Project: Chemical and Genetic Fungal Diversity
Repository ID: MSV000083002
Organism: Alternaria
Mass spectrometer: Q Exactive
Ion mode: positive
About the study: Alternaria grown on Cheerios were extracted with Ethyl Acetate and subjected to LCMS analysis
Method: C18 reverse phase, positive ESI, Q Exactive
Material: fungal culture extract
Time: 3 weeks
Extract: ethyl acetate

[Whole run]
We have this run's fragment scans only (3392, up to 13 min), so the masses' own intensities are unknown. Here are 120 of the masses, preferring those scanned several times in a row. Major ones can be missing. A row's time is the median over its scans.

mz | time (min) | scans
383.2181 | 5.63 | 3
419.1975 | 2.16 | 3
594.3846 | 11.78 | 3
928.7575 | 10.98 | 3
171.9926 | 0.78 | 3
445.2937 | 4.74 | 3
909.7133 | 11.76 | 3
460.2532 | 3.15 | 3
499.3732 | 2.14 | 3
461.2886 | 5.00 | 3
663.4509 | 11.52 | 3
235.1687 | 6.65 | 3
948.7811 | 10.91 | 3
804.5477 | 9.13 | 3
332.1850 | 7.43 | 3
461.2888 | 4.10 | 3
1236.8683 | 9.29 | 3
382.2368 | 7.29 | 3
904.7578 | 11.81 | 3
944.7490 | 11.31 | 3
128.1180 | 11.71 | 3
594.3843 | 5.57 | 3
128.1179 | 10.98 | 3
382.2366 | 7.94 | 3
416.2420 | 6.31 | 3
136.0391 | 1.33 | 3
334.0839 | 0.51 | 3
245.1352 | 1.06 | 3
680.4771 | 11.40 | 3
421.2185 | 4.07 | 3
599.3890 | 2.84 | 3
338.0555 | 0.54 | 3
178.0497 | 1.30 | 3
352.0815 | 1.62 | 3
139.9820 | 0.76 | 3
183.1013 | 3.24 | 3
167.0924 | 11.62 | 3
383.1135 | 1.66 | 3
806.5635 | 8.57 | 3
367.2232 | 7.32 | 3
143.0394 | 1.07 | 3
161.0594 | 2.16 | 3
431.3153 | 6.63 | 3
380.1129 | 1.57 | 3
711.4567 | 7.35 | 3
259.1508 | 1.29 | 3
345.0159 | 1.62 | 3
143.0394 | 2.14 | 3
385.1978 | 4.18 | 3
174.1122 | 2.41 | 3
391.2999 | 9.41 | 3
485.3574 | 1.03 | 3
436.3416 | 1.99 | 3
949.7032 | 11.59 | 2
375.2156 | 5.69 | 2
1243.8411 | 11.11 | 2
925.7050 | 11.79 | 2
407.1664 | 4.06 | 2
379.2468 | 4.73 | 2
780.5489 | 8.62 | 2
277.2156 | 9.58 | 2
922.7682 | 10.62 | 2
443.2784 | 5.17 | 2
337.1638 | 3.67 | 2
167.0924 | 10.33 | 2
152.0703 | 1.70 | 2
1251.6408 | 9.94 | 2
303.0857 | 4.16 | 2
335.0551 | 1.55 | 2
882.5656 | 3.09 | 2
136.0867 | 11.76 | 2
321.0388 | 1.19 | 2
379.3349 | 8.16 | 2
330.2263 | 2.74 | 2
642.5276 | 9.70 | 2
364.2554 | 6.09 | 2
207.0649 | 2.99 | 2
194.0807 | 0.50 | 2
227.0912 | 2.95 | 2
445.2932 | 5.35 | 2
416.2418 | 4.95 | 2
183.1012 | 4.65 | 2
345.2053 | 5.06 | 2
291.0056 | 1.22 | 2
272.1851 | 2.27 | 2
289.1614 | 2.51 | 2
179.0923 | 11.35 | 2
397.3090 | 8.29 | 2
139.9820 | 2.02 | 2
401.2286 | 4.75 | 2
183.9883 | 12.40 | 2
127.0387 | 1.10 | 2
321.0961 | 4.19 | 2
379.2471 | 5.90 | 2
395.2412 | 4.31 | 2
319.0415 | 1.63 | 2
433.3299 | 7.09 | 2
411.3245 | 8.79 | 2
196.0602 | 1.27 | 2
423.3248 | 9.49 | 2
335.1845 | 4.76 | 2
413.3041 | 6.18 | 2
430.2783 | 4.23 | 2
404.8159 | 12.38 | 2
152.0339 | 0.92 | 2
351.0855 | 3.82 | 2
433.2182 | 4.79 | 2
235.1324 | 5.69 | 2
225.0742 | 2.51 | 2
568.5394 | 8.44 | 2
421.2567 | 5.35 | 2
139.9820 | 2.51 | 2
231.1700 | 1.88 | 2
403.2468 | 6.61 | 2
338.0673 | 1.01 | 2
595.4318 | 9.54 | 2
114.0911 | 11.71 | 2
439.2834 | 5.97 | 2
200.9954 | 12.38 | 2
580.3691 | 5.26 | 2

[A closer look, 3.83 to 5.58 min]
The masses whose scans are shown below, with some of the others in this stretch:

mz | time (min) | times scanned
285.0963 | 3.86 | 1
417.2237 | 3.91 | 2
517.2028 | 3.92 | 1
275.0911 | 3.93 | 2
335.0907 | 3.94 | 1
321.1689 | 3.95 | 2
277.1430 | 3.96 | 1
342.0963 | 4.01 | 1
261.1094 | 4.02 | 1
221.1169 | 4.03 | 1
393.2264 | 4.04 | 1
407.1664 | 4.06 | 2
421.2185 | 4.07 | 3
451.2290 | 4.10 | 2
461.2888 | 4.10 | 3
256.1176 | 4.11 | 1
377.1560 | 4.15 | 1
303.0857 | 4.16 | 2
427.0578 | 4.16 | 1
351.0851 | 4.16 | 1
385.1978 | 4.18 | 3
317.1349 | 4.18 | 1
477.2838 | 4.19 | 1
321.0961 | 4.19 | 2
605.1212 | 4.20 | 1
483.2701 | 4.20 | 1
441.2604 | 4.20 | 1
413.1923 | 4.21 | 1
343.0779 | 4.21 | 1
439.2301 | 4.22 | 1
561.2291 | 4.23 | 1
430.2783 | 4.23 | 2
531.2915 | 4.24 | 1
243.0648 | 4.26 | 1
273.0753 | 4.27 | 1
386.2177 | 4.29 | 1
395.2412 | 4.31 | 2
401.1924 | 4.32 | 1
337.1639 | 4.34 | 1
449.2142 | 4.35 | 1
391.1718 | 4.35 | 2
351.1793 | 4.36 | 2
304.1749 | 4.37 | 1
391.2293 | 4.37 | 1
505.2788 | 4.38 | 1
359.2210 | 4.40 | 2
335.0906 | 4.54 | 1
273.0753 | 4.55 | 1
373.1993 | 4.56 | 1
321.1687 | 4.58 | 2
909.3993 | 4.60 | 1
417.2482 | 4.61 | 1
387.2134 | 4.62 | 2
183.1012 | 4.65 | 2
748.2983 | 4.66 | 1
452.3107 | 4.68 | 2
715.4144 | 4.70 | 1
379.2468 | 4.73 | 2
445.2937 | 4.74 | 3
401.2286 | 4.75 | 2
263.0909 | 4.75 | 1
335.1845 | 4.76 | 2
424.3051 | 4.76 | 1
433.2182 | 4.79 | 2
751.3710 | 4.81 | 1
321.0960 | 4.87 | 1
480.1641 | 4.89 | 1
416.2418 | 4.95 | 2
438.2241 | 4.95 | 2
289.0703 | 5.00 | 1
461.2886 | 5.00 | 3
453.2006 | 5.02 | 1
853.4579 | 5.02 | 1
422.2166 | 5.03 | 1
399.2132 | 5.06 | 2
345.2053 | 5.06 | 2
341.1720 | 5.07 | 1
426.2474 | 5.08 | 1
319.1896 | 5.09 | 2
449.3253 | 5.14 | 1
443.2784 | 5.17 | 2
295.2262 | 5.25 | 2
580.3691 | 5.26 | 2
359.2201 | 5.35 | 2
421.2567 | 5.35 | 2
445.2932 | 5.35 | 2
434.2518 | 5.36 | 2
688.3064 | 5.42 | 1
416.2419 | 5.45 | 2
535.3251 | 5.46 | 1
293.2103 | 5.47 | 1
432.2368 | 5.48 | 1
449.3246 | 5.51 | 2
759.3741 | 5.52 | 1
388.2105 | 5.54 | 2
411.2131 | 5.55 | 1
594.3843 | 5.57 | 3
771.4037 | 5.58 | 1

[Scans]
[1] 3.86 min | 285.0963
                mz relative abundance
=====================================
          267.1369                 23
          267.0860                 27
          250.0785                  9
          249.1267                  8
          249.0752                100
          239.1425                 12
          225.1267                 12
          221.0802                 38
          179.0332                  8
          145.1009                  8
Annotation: Ion C13H17O7+, likely [M+H]+ of C13H16O7; structure open. Estimated probability 0.85.
Peak formulas, by exact mass:
- 267.0860 C13H15O6+
- 249.0752 C13H13O5+
- 221.0802 C12H13O4+
- 179.0332 C9H7O4+
- 145.1009 C11H13+

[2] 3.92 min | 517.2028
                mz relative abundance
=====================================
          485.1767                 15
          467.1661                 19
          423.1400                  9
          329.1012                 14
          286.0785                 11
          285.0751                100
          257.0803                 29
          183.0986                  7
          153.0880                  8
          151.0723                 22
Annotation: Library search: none. No formula scored well. Neutral losses: CH4O to 485.1767.

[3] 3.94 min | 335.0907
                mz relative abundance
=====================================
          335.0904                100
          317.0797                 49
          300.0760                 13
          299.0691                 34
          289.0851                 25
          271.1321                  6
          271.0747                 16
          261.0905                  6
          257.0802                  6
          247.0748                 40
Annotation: Composition C20H15O5+; not identified further. Estimated probability 1.00.
Peak formulas, by exact mass:
- 335.0904 precursor
- 317.0797 C20H13O4+
- 299.0691 C20H11O3+
- 289.0851 C19H13O3+
- 271.0747 C19H11O2+
- 261.0905 C18H13O2+
- 247.0748 C17H11O2+

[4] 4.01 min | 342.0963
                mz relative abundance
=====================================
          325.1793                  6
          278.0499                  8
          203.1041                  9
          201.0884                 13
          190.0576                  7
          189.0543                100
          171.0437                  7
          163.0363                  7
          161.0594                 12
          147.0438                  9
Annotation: Composition C18H16NO6+; not identified further. Estimated probability 1.00. Class: Benzene and substituted derivatives.
Peak formulas, by exact mass:
- 189.0543 C11H9O3+
- 171.0437 C11H7O2+
- 161.0594 C10H9O2+
- 147.0438 C9H7O2+

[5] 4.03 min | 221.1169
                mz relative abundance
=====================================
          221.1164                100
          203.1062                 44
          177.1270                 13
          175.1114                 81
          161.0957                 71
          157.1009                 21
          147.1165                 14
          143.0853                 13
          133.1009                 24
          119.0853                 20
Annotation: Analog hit: Terrecyclic Acid | C=C1C(=O)CC2C3CCC(C(=O)O)C12CC3(C)C | [M+H]+ | delta -28.0313 | -C2H4. (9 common, 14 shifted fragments) That gives C13H16O3 ([M+H]+). Treat the relationship as a lead only.
Peak formulas, by exact mass:
- 221.1164 precursor
- 203.1062 C13H15O2+
- 177.1270 C12H17O+
- 175.1114 C12H15O+
- 161.0957 C11H13O+
- 157.1009 C12H13+
- 147.1165 C11H15+
- 143.0853 C11H11+
- 133.1009 C10H13+
- 119.0853 C9H11+

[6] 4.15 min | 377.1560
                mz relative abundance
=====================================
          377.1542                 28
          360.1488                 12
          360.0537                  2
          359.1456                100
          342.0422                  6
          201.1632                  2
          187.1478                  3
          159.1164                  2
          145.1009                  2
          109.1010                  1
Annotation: Ion C18H26NaO7+, likely [M+Na]+ of C18H26O7; structure open. Estimated probability 0.94.
Peak formulas, by exact mass:
- 377.1542 precursor
- 359.1456 C18H24NaO6+

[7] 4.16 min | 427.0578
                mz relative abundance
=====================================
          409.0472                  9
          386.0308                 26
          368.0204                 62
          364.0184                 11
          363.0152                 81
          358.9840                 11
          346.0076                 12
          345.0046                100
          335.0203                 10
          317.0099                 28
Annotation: Tentative composition C20H15N2O7S+. Another ion of the same compound would help confirm this. Estimated probability 0.52.
Peak formulas, by exact mass:
- 409.0472 C20H13N2O6S+
- 386.0308 C18H12NO7S+
- 368.0204 C18H10NO6S+
- 345.0046 C16H9O7S+
- 335.0203 C15H11O7S+
- 317.0099 C15H9O6S+

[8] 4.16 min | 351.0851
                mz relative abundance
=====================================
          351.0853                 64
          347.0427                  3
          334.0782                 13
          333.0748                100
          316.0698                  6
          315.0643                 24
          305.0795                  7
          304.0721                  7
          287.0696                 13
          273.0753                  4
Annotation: Ion C20H15O6+, likely [M+H]+ of C20H14O6; structure open. Estimated probability 0.88.
Ranked candidates for C20H14O6 [M+H]+:
- 4,7,8,9,10-pentahydroxy-8,9-dihydro-7H-perylen-3-one, O=C1C=Cc2c3ccc(O)c4c3c(c3ccc(O)c1c23)C(O)C(O)C4O 0.23
- Stemphyltoxin II, O=C1CCC2(O)c3c(ccc(O)c31)-c1ccc(O)c3c1C2C1OC1C3=O 0.20
- Alteichin, O=C1CC(O)C2c3c(ccc(O)c31)-c1ccc(O)c3c1C2(O)C=CC3=O 0.16
- none of these 0.41
Peak formulas, by exact mass:
- 351.0853 precursor
- 333.0748 C20H13O5+
- 315.0643 C20H11O4+
- 305.0795 C19H13O4+
- 287.0696 C19H11O3+

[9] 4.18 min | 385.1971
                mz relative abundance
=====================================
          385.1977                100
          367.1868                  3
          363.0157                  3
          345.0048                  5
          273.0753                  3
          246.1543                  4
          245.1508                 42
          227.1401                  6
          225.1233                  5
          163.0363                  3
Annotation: Tentative composition C21H30NaO5+. Estimated probability 0.63.
Peak formulas, by exact mass:
- 385.1977 precursor
- 367.1868 C21H28NaO4+
- 245.1508 C14H22NaO2+
- 227.1401 C14H20NaO+
- 163.0363 C7H8NaO3+

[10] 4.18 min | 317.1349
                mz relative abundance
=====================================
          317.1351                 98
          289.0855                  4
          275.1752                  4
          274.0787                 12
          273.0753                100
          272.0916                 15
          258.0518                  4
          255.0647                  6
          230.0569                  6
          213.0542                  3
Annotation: Reads as calcium adduct ion (CaC10H26N2O5Na+). Estimated probability 0.56.

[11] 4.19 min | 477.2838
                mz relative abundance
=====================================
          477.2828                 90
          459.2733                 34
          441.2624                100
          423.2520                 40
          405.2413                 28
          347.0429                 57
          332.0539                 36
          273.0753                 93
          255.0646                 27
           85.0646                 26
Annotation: Composition C27H41O7+; not identified further. Estimated probability 0.97.
Ranked candidates for C27H40O7 [M+H]+:
- lucidenic acid C, CC(CCC(=O)O)C1CC(=O)C2(C)C3=C(C(=O)C(O)C12C)C1(C)CCC(O)C(C)(C)C1CC3O 0.21
- 20-hydroxylucidenic acid N, CC(O)(CCC(=O)O)C1CC(=O)C2(C)C3=C(C(=O)CC12C)C1(C)CCC(O)C(C)(C)C1CC3O 0.07
- Fornicatin A, CC(CCC(=O)O)C1CCC2(C)C3=C(C(=O)CC12C)C(C)(CCC(=O)O)C1CC3OC1(C)CO 0.03
- none of these 0.69
Peak formulas, by exact mass:
- 477.2828 precursor
- 459.2733 C27H39O6+
- 441.2624 C27H37O5+
- 423.2520 C27H35O4+
- 405.2413 C27H33O3+
- 255.0646 C15H11O4+
- 85.0646 C5H9O+

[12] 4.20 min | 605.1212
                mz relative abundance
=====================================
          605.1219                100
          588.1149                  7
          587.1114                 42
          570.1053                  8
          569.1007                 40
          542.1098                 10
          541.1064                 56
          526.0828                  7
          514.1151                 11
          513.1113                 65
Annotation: Tentative composition C38H21O8+. Estimated probability 0.51.

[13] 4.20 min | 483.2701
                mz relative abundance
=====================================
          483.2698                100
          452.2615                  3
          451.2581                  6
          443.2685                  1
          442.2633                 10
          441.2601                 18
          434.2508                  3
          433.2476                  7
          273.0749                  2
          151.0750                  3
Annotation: Ion C27H40NaO6+, likely [M+Na]+ of C27H40O6; structure open.

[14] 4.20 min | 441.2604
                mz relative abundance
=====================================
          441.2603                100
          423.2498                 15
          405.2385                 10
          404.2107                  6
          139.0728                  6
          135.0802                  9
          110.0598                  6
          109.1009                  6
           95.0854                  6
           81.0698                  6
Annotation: Tentative composition C25H38NaO5+. Estimated probability 0.72.
Peak formulas, by exact mass:
- 441.2603 precursor
- 423.2498 C25H36NaO4+
- 139.0728 C6H12NaO2+
- 135.0802 C9H11O+
- 109.1009 C8H13+
- 95.0854 C7H11+
- 81.0698 C6H9+

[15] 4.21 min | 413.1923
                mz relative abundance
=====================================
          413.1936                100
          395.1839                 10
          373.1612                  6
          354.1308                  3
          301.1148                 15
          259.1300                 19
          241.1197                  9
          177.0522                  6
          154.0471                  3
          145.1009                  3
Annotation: Ion C22H30NaO6+, likely [M+Na]+ of C22H30O6; structure open. Estimated probability 0.90.
Peak formulas, by exact mass:
- 413.1936 precursor
- 373.1612 C19H26NaO6+
- 259.1300 C14H20NaO3+
- 241.1197 C14H18NaO2+
- 177.0522 C8H10NaO3+
- 145.1009 C11H13+

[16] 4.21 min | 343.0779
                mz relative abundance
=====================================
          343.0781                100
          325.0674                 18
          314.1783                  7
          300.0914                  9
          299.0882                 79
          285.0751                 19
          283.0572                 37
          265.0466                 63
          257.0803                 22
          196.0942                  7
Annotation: Ion C16H16NaO7+, likely [M+Na]+ of C16H16O7; structure open. Estimated probability 0.92.
Peak formulas, by exact mass:
- 343.0781 precursor
- 325.0674 C16H14NaO6+
- 299.0882 C15H16NaO5+
- 285.0751 C16H13O5+
- 283.0572 C14H12NaO5+
- 265.0466 C14H10NaO4+
- 257.0803 C15H13O4+

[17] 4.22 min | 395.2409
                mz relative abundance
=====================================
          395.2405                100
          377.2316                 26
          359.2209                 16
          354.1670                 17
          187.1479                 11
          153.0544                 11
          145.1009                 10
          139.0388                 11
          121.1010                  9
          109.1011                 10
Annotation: Tentative composition C22H35O6+. This scan alone may not settle the call. Estimated probability 0.76.
Peak formulas, by exact mass:
- 395.2405 precursor
- 377.2316 C22H33O5+
- 359.2209 C22H31O4+
- 187.1479 C14H19+
- 153.0544 C8H9O3+
- 145.1009 C11H13+
- 139.0388 C7H7O3+
- 109.1011 C8H13+

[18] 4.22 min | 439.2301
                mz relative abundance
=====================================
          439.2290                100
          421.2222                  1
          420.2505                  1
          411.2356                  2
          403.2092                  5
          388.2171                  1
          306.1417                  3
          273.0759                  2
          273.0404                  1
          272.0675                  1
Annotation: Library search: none. No formula scored well. Neutral losses: CO to 411.2356, 2 H2O to 403.2092.

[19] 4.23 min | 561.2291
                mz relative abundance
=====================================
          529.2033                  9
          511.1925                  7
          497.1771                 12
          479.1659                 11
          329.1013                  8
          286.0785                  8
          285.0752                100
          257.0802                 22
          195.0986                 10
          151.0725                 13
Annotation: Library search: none. No formula scored well.

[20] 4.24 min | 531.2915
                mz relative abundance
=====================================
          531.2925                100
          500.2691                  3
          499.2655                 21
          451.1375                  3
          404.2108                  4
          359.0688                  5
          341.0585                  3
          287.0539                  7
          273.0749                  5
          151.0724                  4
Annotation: Ion C28H44NaO8+, likely [M+Na]+ of C28H44O8; structure open. This scan alone may not settle the call. Estimated probability 0.92.
Peak formulas, by exact mass:
- 531.2925 precursor
- 499.2655 C27H40NaO7+
- 273.0749 C15H13O5+
- 151.0724 C7H12NaO2+

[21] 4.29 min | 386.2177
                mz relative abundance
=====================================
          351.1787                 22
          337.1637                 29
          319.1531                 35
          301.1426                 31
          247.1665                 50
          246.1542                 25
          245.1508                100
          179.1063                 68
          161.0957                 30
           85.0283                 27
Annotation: Ion C19H32NO7+, likely [M+NH4]+ of C19H28O7; structure open. Estimated probability 0.96.
Peak formulas, by exact mass:
- 351.1787 C19H27O6+
- 337.1637 C18H25O6+
- 319.1531 C18H23O5+
- 301.1426 C18H21O4+
- 179.1063 C11H15O2+
- 161.0957 C11H13O+
- 85.0283 C4H5O2+

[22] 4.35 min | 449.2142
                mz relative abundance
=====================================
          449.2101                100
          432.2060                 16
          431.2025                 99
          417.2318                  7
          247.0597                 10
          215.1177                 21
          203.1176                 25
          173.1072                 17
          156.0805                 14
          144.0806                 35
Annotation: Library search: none. Formula candidates: C20H29N6O6+ 0.12. Small ions: 173.1072 C11H13N2+, 156.0805 C11H10N+, 144.0806 C10H10N+.

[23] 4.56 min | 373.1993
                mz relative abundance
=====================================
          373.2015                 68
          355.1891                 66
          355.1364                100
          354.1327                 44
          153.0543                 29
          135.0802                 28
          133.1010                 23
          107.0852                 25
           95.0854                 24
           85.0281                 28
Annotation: Tentative composition C22H29O5+. Estimated probability 0.76.
Peak formulas, by exact mass:
- 373.2015 precursor
- 355.1891 C22H27O4+
- 153.0543 C8H9O3+
- 135.0802 C9H11O+
- 133.1010 C10H13+
- 107.0852 C8H11+
- 95.0854 C7H11+
- 85.0281 C4H5O2+

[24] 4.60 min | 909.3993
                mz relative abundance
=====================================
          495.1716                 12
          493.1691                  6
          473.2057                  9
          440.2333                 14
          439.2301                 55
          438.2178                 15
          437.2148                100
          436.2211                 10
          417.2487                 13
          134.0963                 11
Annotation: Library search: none. No formula scored well. Small ions: 134.0963 C9H12N+.

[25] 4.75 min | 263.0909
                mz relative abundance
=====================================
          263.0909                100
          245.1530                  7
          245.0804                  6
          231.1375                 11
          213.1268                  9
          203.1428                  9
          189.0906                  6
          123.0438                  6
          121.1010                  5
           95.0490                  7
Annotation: Ion C14H15O5+, likely [M+H]+ of C14H14O5; structure open. This scan alone may not settle the call. Estimated probability 0.75.
Peak formulas, by exact mass:
- 263.0909 precursor
- 245.0804 C14H13O4+
- 189.0906 C12H13O2+
- 123.0438 C7H7O2+
- 95.0490 C6H7O+

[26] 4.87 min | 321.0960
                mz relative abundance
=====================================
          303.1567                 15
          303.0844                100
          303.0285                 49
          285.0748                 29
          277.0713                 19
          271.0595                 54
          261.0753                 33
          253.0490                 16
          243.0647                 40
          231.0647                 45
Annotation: Ion C16H17O7+, likely [M+H]+ of C16H16O7; structure open. Estimated probability 0.88.
Peak formulas, by exact mass:
- 285.0748 C16H13O5+
- 271.0595 C15H11O5+
- 261.0753 C14H13O5+
- 253.0490 C15H9O4+
- 243.0647 C14H11O4+
- 231.0647 C13H11O4+

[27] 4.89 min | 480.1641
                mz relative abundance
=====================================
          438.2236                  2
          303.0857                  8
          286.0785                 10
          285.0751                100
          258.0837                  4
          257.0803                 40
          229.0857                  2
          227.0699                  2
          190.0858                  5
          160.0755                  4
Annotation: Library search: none. Formula candidates: C18H30N3O10S+ 0.10.

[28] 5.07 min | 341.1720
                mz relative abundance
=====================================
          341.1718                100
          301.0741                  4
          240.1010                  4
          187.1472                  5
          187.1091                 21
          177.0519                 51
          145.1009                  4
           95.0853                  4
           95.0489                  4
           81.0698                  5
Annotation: Tentative composition C19H26NaO4+. Estimated probability 0.83.
Peak formulas, by exact mass:
- 341.1718 precursor
- 187.1472 C14H19+
- 187.1091 C11H16NaO+
- 177.0519 C8H10NaO3+
- 145.1009 C11H13+
- 95.0853 C7H11+
- 95.0489 C6H7O+
- 81.0698 C6H9+

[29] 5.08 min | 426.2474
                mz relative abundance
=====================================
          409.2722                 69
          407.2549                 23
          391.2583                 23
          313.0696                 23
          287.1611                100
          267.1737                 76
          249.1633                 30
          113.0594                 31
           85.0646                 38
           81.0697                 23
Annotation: Tentative composition C22H36NO7+. Another ion of the same compound would help confirm this. Estimated probability 0.77.
Peak formulas, by exact mass:
- 267.1737 C19H23O+
- 249.1633 C19H21+
- 113.0594 C6H9O2+
- 85.0646 C5H9O+
- 81.0697 C6H9+

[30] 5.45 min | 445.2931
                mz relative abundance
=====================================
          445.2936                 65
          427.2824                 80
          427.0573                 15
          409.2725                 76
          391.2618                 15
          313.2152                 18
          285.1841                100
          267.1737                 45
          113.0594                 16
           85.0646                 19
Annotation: Composition C27H41O5+; not identified further. Estimated probability 1.00. Class: Steroids and steroid derivatives.
Peak formulas, by exact mass:
- 445.2936 precursor
- 427.2824 C27H39O4+
- 409.2725 C27H37O3+
- 391.2618 C27H35O2+
- 313.2152 C21H29O2+
- 285.1841 C19H25O2+
- 267.1737 C19H23O+
- 113.0594 C6H9O2+
- 85.0646 C5H9O+

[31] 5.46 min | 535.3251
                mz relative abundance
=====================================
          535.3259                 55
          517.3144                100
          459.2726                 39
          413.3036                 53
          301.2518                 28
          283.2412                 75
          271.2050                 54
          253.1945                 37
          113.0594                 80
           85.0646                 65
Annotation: Composition C30H47O8+; not identified further. Estimated probability 0.99. Class: Steroids and steroid derivatives.
Peak formulas, by exact mass:
- 535.3259 precursor
- 517.3144 C30H45O7+
- 459.2726 C27H39O6+
- 413.3036 C27H41O3+
- 301.2518 C21H33O+
- 283.2412 C21H31+
- 271.2050 C19H27O+
- 253.1945 C19H25+
- 113.0594 C6H9O2+
- 85.0646 C5H9O+

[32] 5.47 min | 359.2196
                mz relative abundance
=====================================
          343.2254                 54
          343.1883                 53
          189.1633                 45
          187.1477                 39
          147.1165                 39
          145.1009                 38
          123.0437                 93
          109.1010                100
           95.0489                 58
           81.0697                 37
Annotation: Composition C22H31O4+; not identified further. Estimated probability 0.98. Class: Prenol lipids.
Peak formulas, by exact mass:
- 189.1633 C14H21+
- 187.1477 C14H19+
- 147.1165 C11H15+
- 145.1009 C11H13+
- 123.0437 C7H7O2+
- 109.1010 C8H13+
- 95.0489 C6H7O+
- 81.0697 C6H9+

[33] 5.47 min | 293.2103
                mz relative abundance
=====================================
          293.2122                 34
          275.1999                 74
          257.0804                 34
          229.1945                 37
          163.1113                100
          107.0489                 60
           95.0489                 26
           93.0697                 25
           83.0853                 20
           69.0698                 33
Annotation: Composition C18H29O3+; not identified further. Estimated probability 1.00.
Peak formulas, by exact mass:
- 293.2122 precursor
- 275.1999 C18H27O2+
- 229.1945 C17H25+
- 163.1113 C11H15O+
- 107.0489 C7H7O+
- 95.0489 C6H7O+
- 93.0697 C7H9+
- 83.0853 C6H11+
- 69.0698 C5H9+

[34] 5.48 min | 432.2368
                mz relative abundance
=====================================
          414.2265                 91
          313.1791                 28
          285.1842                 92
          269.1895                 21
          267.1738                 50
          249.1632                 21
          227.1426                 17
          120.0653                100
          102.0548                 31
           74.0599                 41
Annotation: Ion C24H34NO6+, likely [M+H]+ of C24H33NO6; structure open. Estimated probability 0.70.
Peak formulas, by exact mass:
- 414.2265 C24H32NO5+
- 313.1791 C20H25O3+
- 285.1842 C19H25O2+
- 269.1895 C19H25O+
- 267.1738 C19H23O+
- 249.1632 C19H21+
- 227.1426 C16H19O+
- 120.0653 C4H10NO3+
- 102.0548 C4H8NO2+
- 74.0599 C3H8NO+

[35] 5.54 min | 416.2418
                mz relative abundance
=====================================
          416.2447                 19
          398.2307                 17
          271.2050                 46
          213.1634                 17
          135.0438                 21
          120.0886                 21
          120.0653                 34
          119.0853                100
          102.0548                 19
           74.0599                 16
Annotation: Ion C24H34NO5+, likely [M+H]+ of C24H33NO5; structure open. Estimated probability 0.89.
Peak formulas, by exact mass:
- 416.2447 precursor
- 398.2307 C24H32NO4+
- 271.2050 C19H27O+
- 213.1634 C16H21+
- 135.0438 C8H7O2+
- 120.0653 C4H10NO3+
- 119.0853 C9H11+
- 102.0548 C4H8NO2+
- 74.0599 C3H8NO+

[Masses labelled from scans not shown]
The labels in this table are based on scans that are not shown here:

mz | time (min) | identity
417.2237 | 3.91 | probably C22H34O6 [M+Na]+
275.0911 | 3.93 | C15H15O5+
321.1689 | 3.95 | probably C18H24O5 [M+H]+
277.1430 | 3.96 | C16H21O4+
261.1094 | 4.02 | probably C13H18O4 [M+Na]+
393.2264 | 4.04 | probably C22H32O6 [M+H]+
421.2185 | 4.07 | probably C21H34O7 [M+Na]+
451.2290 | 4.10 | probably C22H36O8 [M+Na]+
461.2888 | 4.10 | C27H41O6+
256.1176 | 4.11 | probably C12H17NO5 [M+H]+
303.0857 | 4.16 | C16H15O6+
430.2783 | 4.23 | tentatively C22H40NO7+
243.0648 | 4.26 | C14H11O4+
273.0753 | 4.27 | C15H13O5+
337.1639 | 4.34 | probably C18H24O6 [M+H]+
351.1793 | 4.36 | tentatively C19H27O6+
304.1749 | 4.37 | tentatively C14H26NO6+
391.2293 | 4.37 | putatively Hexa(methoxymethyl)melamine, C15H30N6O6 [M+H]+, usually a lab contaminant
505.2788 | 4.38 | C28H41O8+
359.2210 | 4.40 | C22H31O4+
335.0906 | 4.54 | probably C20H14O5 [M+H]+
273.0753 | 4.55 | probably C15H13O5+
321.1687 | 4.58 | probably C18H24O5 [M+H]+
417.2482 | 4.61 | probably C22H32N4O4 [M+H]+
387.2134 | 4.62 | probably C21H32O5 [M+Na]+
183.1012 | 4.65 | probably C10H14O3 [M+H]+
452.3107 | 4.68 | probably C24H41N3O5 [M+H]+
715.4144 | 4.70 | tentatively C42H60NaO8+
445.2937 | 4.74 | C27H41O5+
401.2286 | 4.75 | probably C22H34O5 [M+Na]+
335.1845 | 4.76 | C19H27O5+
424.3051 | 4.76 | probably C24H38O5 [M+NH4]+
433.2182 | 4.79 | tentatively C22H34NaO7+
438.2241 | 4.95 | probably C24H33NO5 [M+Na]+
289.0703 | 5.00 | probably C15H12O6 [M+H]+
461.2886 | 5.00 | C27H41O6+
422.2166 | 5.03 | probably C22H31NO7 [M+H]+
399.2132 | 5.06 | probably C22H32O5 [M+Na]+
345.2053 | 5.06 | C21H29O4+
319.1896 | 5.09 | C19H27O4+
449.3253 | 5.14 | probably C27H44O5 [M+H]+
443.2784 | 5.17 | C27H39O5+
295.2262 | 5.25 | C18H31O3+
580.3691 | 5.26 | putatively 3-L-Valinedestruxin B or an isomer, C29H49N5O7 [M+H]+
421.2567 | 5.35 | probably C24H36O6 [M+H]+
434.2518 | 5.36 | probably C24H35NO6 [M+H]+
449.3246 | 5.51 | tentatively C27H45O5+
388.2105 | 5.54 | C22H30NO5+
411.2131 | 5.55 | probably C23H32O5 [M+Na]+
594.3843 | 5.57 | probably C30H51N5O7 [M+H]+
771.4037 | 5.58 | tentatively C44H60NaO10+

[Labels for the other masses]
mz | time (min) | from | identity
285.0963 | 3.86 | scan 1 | probably C13H16O7 [M+H]+
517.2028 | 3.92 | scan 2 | unassigned
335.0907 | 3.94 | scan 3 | C20H15O5+
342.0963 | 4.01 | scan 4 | C18H16NO6+
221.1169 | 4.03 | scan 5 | probably C13H16O3 [M+H]+
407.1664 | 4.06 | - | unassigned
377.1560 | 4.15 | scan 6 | probably C18H26O7 [M+Na]+
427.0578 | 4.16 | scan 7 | tentatively C20H15N2O7S+
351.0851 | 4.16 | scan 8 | probably C20H14O6 [M+H]+
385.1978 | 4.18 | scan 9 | tentatively C21H30NaO5+
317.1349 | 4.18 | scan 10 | probably a calcium adduct ion
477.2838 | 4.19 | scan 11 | C27H41O7+
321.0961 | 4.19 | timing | probably [M+H]+ of the molecule that gives 343.0779 (C16H16O7)
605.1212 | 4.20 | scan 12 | tentatively C38H21O8+
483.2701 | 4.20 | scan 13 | probably C27H40O6 [M+Na]+
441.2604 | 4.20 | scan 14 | tentatively C25H38NaO5+
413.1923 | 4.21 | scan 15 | probably C22H30O6 [M+Na]+
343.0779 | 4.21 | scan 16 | probably C16H16O7 [M+Na]+
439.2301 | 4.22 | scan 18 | unassigned
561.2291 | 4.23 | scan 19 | unassigned
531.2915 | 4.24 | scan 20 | probably C28H44O8 [M+Na]+
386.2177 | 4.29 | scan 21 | probably C19H28O7 [M+NH4]+
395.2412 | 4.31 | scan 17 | tentatively C22H35O6+
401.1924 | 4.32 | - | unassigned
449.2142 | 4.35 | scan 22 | unassigned
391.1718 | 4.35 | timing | probably [M+Na]+ of the molecule that gives 386.2177 (C19H28O7)
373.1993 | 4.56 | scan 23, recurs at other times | tentatively C22H29O5+ (perhaps background, or a peak's tail)
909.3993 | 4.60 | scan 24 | unassigned
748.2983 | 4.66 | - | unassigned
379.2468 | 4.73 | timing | probably [M+H]+ of the molecule that gives 401.2286 (C22H34O5)
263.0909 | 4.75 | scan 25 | probably C14H14O5 [M+H]+
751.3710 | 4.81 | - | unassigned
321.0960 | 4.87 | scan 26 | probably C16H16O7 [M+H]+
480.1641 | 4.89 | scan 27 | unassigned
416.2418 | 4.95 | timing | probably [M+H]+ of the molecule that gives 438.2241 (C24H33NO5)
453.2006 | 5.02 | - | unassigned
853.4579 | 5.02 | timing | probably [2M+Na]+ of the molecule that gives 438.2241 (C24H33NO5)
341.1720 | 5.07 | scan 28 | tentatively C19H26NaO4+
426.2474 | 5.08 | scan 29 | tentatively C22H36NO7+
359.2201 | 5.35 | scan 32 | C22H31O4+
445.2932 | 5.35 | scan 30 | C27H41O5+
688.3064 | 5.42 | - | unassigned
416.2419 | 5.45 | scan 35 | probably C24H33NO5 [M+H]+
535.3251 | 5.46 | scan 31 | C30H47O8+
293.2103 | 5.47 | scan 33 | C18H29O3+
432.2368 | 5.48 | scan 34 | probably C24H33NO6 [M+H]+
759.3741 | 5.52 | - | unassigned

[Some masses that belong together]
- At 4.21 min, 2 masses probably come from one molecule, C16H16O7: 343.0779 [M+Na]+ and 321.0961 [M+H]+.
- At 4.29 min, 2 masses probably come from one molecule, C19H28O7: 386.2177 [M+NH4]+ and 391.1718 [M+Na]+.
- At 4.75 min, 2 masses probably come from one molecule, C22H34O5: 401.2286 [M+Na]+ and 379.2468 [M+H]+.
- At 4.95 min, 3 masses probably come from one molecule, C24H33NO5: 438.2241 [M+Na]+, 416.2418 [M+H]+ and 853.4579 [2M+Na]+.